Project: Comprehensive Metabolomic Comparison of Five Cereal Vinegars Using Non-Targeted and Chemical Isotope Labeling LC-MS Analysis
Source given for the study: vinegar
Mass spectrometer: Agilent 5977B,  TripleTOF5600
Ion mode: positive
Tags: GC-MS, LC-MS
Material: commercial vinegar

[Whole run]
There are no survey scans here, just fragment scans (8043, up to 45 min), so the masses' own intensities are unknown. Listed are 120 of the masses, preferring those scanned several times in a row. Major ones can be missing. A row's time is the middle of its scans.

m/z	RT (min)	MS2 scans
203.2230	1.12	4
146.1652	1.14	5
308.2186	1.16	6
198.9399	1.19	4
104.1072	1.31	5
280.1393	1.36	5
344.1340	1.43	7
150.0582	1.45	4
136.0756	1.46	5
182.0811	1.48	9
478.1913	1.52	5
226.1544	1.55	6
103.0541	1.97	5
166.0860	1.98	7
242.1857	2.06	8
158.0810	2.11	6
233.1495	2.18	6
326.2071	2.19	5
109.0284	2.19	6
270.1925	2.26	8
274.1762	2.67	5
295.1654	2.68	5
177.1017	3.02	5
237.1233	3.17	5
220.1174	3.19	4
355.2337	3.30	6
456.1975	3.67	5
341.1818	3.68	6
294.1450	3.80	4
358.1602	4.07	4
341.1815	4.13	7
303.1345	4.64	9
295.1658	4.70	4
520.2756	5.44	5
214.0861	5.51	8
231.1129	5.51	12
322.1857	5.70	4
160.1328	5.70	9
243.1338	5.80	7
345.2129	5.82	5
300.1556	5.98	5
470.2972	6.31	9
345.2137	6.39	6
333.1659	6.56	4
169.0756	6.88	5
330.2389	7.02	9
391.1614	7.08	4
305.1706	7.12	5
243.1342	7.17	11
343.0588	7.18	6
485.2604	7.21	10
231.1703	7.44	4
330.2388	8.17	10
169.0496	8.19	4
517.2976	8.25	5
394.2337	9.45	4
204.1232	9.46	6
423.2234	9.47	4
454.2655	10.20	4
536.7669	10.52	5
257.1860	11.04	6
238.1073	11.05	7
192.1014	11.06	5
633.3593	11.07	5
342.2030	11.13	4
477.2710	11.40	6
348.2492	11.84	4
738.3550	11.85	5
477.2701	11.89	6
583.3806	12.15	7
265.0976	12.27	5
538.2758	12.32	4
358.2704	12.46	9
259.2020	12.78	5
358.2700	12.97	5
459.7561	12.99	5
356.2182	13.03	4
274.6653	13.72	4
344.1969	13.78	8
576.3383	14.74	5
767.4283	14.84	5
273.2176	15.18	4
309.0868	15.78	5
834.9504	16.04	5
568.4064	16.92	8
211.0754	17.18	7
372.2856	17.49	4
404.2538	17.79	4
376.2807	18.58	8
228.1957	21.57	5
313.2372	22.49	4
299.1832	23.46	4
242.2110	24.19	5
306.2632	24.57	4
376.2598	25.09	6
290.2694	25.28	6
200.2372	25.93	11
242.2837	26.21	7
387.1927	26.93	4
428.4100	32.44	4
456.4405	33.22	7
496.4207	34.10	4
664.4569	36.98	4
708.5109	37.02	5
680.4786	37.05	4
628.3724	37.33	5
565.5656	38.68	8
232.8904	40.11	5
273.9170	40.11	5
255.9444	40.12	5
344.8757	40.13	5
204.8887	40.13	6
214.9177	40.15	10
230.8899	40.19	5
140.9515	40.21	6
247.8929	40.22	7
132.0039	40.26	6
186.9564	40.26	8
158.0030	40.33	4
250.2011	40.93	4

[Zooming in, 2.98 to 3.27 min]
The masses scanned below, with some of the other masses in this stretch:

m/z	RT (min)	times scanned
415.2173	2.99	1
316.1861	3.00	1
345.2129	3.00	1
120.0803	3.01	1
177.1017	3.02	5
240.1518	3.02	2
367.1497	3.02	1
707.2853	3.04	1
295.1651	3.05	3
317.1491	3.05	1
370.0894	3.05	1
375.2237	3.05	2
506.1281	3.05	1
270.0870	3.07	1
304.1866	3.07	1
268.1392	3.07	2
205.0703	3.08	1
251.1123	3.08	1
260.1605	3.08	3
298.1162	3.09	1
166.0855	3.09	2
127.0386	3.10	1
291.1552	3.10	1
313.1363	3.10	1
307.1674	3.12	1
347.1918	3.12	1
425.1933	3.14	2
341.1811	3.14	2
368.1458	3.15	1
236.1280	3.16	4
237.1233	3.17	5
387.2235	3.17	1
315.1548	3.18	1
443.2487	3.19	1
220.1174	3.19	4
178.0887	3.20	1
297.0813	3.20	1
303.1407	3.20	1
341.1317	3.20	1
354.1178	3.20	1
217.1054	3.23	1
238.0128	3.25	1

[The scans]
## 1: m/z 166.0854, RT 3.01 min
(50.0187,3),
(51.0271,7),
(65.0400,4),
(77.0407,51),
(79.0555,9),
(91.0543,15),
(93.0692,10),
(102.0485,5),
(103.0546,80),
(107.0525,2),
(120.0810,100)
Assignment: Composition C9H12NO2+; not identified further. (p = 0.92).
Peak formulas, by exact mass:
  91.0543 C7H7+
  93.0692 C7H9+
  103.0546 C8H7+
  120.0810 C8H10N+

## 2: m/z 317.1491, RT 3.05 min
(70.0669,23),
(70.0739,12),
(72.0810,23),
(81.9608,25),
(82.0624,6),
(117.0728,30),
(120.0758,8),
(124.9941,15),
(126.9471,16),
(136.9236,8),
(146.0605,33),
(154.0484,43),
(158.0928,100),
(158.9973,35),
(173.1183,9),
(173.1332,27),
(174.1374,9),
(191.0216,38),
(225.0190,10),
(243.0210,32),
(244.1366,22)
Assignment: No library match. No formula scored well. Low-mass fragments fit 173.1332 C13H17+, 173.1183 C9H17O3+, 72.0810 C4H10N+.

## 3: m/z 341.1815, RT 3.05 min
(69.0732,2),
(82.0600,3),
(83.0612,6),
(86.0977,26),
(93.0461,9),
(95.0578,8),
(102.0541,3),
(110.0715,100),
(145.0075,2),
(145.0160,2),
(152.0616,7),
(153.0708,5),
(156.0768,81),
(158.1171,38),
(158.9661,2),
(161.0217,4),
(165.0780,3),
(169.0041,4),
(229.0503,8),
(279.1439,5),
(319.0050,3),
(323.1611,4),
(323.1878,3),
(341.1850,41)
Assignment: Likely formula C15H24N4O5 ([M+H]+, ion C15H25N4O5+). (p = 0.91).
Possible structures for C15H24N4O5 [M+H]+ (probability):
  CCC(C)C(NC(=O)C(C)O)C(=O)NC(Cc1cnc[nH]1)C(=O)O (in silico) 6%
  CC(C)CC(NC(=O)C(C)O)C(=O)NC(Cc1cnc[nH]1)C(=O)O (in silico) 6%
  something else 88%
Peak formulas, by exact mass:
  83.0612 C4H7N2+
  110.0715 C5H8N3+
  153.0708 C12H9+
  156.0768 C6H10N3O2+
  158.1171 C8H16NO2+
  341.1850 C15H25N4O5+ precursor

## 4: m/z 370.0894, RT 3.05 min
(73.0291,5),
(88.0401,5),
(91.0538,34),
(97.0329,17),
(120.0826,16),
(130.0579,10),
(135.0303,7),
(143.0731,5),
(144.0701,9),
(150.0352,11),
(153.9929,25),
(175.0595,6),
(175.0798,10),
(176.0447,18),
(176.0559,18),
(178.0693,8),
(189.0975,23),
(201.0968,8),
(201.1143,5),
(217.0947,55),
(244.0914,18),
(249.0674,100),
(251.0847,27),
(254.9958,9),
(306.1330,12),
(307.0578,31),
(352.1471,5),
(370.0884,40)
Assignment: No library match. No formula scored well. Low-mass fragments fit 91.0538 C7H7+, 88.0401 C3H6NO2+, 73.0291 C3H5O2+. Often a marker: 91.0538 (benzyl or tropylium); isomers are possible.

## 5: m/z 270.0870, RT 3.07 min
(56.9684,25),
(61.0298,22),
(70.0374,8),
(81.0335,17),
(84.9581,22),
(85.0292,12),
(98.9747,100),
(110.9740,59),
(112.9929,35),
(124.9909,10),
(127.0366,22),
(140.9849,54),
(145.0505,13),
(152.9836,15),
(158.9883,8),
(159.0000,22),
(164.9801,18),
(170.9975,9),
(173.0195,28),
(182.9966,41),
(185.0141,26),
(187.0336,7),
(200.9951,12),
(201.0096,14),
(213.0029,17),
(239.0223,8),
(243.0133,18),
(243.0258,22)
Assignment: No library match. No formula scored well. Low-mass fragments fit 85.0292 C4H5O2+.

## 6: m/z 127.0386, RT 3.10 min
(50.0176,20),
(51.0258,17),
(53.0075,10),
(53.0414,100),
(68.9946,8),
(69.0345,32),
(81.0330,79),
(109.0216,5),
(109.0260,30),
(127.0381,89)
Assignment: Composition C6H7O3+; not identified further. Possibly formed in the source.

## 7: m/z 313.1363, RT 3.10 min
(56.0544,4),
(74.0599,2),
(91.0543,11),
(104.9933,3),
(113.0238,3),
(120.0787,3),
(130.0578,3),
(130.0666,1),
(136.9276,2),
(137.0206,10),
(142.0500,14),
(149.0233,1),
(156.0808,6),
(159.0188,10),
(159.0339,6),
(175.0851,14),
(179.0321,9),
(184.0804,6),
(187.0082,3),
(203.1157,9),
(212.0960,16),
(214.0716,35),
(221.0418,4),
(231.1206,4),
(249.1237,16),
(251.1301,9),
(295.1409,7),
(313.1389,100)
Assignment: Likely formula C12H22N2O6 ([M+Na]+, ion C12H22N2NaO6+). (p = 0.74). Class: Carboxylic acids and derivatives. Another ion of the same compound would help confirm this.
Peak formulas, by exact mass:
  74.0599 C3H8NO+
  91.0543 C7H7+
  113.0238 C5H5O3+
  120.0787 C6H11NNa+
  137.0206 C5H6NaO3+
  142.0500 C6H8NO3+
  156.0808 C11H10N+
  175.0851 C8H12N2NaO+
  179.0321 C7H8NaO4+
  203.1157 C10H16N2NaO+
  214.0716 C9H12NO5+
  231.1206 C9H20NaO5+
  313.1389 C12H22N2NaO6+ precursor

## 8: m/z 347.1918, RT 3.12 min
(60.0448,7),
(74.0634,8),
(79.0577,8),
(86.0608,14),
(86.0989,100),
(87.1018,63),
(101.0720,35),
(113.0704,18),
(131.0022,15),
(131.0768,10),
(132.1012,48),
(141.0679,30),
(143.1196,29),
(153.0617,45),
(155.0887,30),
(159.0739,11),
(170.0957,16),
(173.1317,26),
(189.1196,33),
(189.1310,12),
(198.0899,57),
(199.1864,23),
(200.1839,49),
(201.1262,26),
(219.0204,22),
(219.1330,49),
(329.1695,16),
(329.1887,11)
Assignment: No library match. No formula scored well. Low-mass fragments fit 113.0704 C5H9N2O+, 86.0608 C4H8NO+, 60.0448 C2H6NO+.

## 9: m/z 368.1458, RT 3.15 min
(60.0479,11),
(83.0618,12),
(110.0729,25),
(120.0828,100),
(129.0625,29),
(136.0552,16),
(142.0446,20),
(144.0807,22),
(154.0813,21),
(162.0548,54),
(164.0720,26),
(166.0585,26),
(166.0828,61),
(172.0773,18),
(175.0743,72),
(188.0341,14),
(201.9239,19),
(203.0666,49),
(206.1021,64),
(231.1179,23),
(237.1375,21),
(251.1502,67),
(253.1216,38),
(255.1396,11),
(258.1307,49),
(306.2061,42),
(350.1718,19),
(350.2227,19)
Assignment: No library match. No formula scored well. Low-mass fragments fit 144.0807 C10H10N+.

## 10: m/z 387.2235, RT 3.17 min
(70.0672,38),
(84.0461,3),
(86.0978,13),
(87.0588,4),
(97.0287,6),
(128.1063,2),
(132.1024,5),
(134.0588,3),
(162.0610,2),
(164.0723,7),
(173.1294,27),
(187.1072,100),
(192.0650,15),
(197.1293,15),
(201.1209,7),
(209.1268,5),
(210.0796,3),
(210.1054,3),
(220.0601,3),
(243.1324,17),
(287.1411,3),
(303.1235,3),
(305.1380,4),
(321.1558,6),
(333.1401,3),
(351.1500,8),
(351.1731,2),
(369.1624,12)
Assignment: Likely formula C17H30N4O6 ([M+H]+, ion C17H31N4O6+). (p = 0.94).
Peak formulas, by exact mass:
  97.0287 C5H5O2+
  132.1024 C6H14NO2+
  173.1294 C8H17N2O2+
  187.1072 C8H15N2O3+
  192.0650 C10H10NO3+
  197.1293 C10H17N2O2+
  321.1558 C15H21N4O4+

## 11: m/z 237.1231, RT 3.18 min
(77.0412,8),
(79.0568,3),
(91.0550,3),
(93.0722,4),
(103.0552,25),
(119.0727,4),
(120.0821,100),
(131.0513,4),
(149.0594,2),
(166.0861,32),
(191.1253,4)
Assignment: Best ion formula, uncertain: C12H17N2O3+. Another ion of the same compound would help confirm this.

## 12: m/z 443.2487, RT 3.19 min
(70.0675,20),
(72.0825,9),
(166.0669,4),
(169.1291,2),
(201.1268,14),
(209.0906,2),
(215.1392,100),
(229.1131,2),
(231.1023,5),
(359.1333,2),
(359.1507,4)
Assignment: Likely formula C20H34N4O7 ([M+H]+, ion C20H35N4O7+). (p = 0.88). Class: Polypeptides. A better scan would help confirm this.
Possible structures for C20H34N4O7 [M+H]+ (probability):
  CC(C)C(NC(=O)C1CCCN1C(=O)C(NC(=O)C(N)CCC(=O)O)C(C)C)C(=O)O (in silico) 16%
  something else 84%
Peak formulas, by exact mass:
  201.1268 C14H17O+
  215.1392 C10H19N2O3+
  231.1023 C14H15O3+

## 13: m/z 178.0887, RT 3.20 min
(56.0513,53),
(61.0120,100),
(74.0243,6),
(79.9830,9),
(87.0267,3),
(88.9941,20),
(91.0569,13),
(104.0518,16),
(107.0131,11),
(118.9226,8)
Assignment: Likely formula C7H15NO2S ([M+H]+, ion C7H16NO2S+).

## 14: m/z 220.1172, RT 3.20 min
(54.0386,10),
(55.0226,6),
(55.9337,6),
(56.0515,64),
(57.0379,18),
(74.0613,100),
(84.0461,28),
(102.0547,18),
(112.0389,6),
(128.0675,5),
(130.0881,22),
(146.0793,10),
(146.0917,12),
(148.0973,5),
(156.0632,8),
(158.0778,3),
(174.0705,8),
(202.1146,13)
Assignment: Likely formula C9H17NO5 ([M+H]+, ion C9H18NO5+). Some main peaks are unassigned, so the spectrum may be mixed.

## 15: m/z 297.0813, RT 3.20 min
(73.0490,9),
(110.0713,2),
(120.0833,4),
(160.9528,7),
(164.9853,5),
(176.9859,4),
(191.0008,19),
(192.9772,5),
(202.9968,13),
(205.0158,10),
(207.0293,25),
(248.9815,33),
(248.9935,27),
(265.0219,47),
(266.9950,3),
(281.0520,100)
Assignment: Reads as siloxane background ion. (p = 0.95)

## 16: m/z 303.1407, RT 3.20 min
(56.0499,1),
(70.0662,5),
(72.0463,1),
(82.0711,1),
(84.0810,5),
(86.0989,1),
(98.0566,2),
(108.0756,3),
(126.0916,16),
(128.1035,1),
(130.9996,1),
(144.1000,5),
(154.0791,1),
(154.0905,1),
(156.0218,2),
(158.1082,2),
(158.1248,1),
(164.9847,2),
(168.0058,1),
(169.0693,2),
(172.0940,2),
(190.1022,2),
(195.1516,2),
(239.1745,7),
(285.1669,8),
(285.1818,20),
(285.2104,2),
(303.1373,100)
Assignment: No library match. No formula scored well. Low-mass fragments fit 84.0810 C5H10N+, 56.0499 C3H6N+. Often a marker: 84.0810 (lysine or pipecolate immonium); isomers are possible.

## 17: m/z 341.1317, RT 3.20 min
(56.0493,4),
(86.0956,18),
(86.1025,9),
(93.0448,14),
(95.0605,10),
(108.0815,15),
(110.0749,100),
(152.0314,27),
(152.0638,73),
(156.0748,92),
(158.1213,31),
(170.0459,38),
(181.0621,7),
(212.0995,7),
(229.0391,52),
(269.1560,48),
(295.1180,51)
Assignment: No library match. No formula scored well. Low-mass fragments fit 108.0815 C7H10N+, 95.0605 C5H7N2+, 93.0448 C5H5N2+.

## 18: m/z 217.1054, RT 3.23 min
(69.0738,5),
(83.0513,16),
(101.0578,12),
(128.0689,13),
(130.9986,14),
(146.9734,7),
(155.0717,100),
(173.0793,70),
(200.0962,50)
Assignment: Best ion formula, uncertain: C9H14N4NaO+.

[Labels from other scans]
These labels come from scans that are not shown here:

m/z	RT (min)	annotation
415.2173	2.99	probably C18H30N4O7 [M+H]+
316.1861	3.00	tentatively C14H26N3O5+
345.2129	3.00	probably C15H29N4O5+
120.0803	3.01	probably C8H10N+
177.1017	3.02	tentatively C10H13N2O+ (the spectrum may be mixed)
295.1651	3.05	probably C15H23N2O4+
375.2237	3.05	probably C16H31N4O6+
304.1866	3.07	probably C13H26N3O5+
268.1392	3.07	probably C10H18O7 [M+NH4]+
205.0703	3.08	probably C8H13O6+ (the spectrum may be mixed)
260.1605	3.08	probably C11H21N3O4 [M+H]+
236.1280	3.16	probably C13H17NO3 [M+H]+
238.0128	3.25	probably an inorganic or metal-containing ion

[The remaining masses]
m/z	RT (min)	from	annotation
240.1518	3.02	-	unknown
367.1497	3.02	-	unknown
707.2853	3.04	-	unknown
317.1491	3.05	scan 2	unknown
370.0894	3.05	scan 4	unknown
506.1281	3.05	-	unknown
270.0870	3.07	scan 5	unknown
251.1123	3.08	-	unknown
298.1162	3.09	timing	probably [M+K]+ of the molecule that gives 260.1605 (C11H21N3O4)
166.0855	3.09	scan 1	C9H12NO2+
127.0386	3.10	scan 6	probably C6H7O3+
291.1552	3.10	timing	probably [M+H]+ of the molecule that gives 313.1363 (C12H22N2O6)
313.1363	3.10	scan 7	probably C12H22N2O6 [M+Na]+
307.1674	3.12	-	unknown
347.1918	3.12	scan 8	unknown
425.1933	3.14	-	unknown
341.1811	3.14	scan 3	probably C15H24N4O5 [M+H]+
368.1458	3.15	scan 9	unknown
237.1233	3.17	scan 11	tentatively C12H17N2O3+
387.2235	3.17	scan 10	probably C17H30N4O6 [M+H]+
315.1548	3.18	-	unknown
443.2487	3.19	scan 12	probably C20H34N4O7 [M+H]+
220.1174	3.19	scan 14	probably C9H17NO5 [M+H]+ (the spectrum may be mixed)
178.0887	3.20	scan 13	probably C7H15NO2S [M+H]+
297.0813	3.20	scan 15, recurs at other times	probably a siloxane background ion (perhaps background, or a peak's tail)
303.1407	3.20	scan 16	unknown
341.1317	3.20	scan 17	unknown
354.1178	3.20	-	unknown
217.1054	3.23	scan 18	tentatively C9H14N4NaO+

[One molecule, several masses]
- At 3.08 min, 2 masses probably come from one molecule, C11H21N3O4: 260.1605 [M+H]+ and 298.1162 [M+K]+.
- At 3.10 min, 2 masses probably come from one molecule, C12H22N2O6: 313.1363 [M+Na]+ and 291.1552 [M+H]+.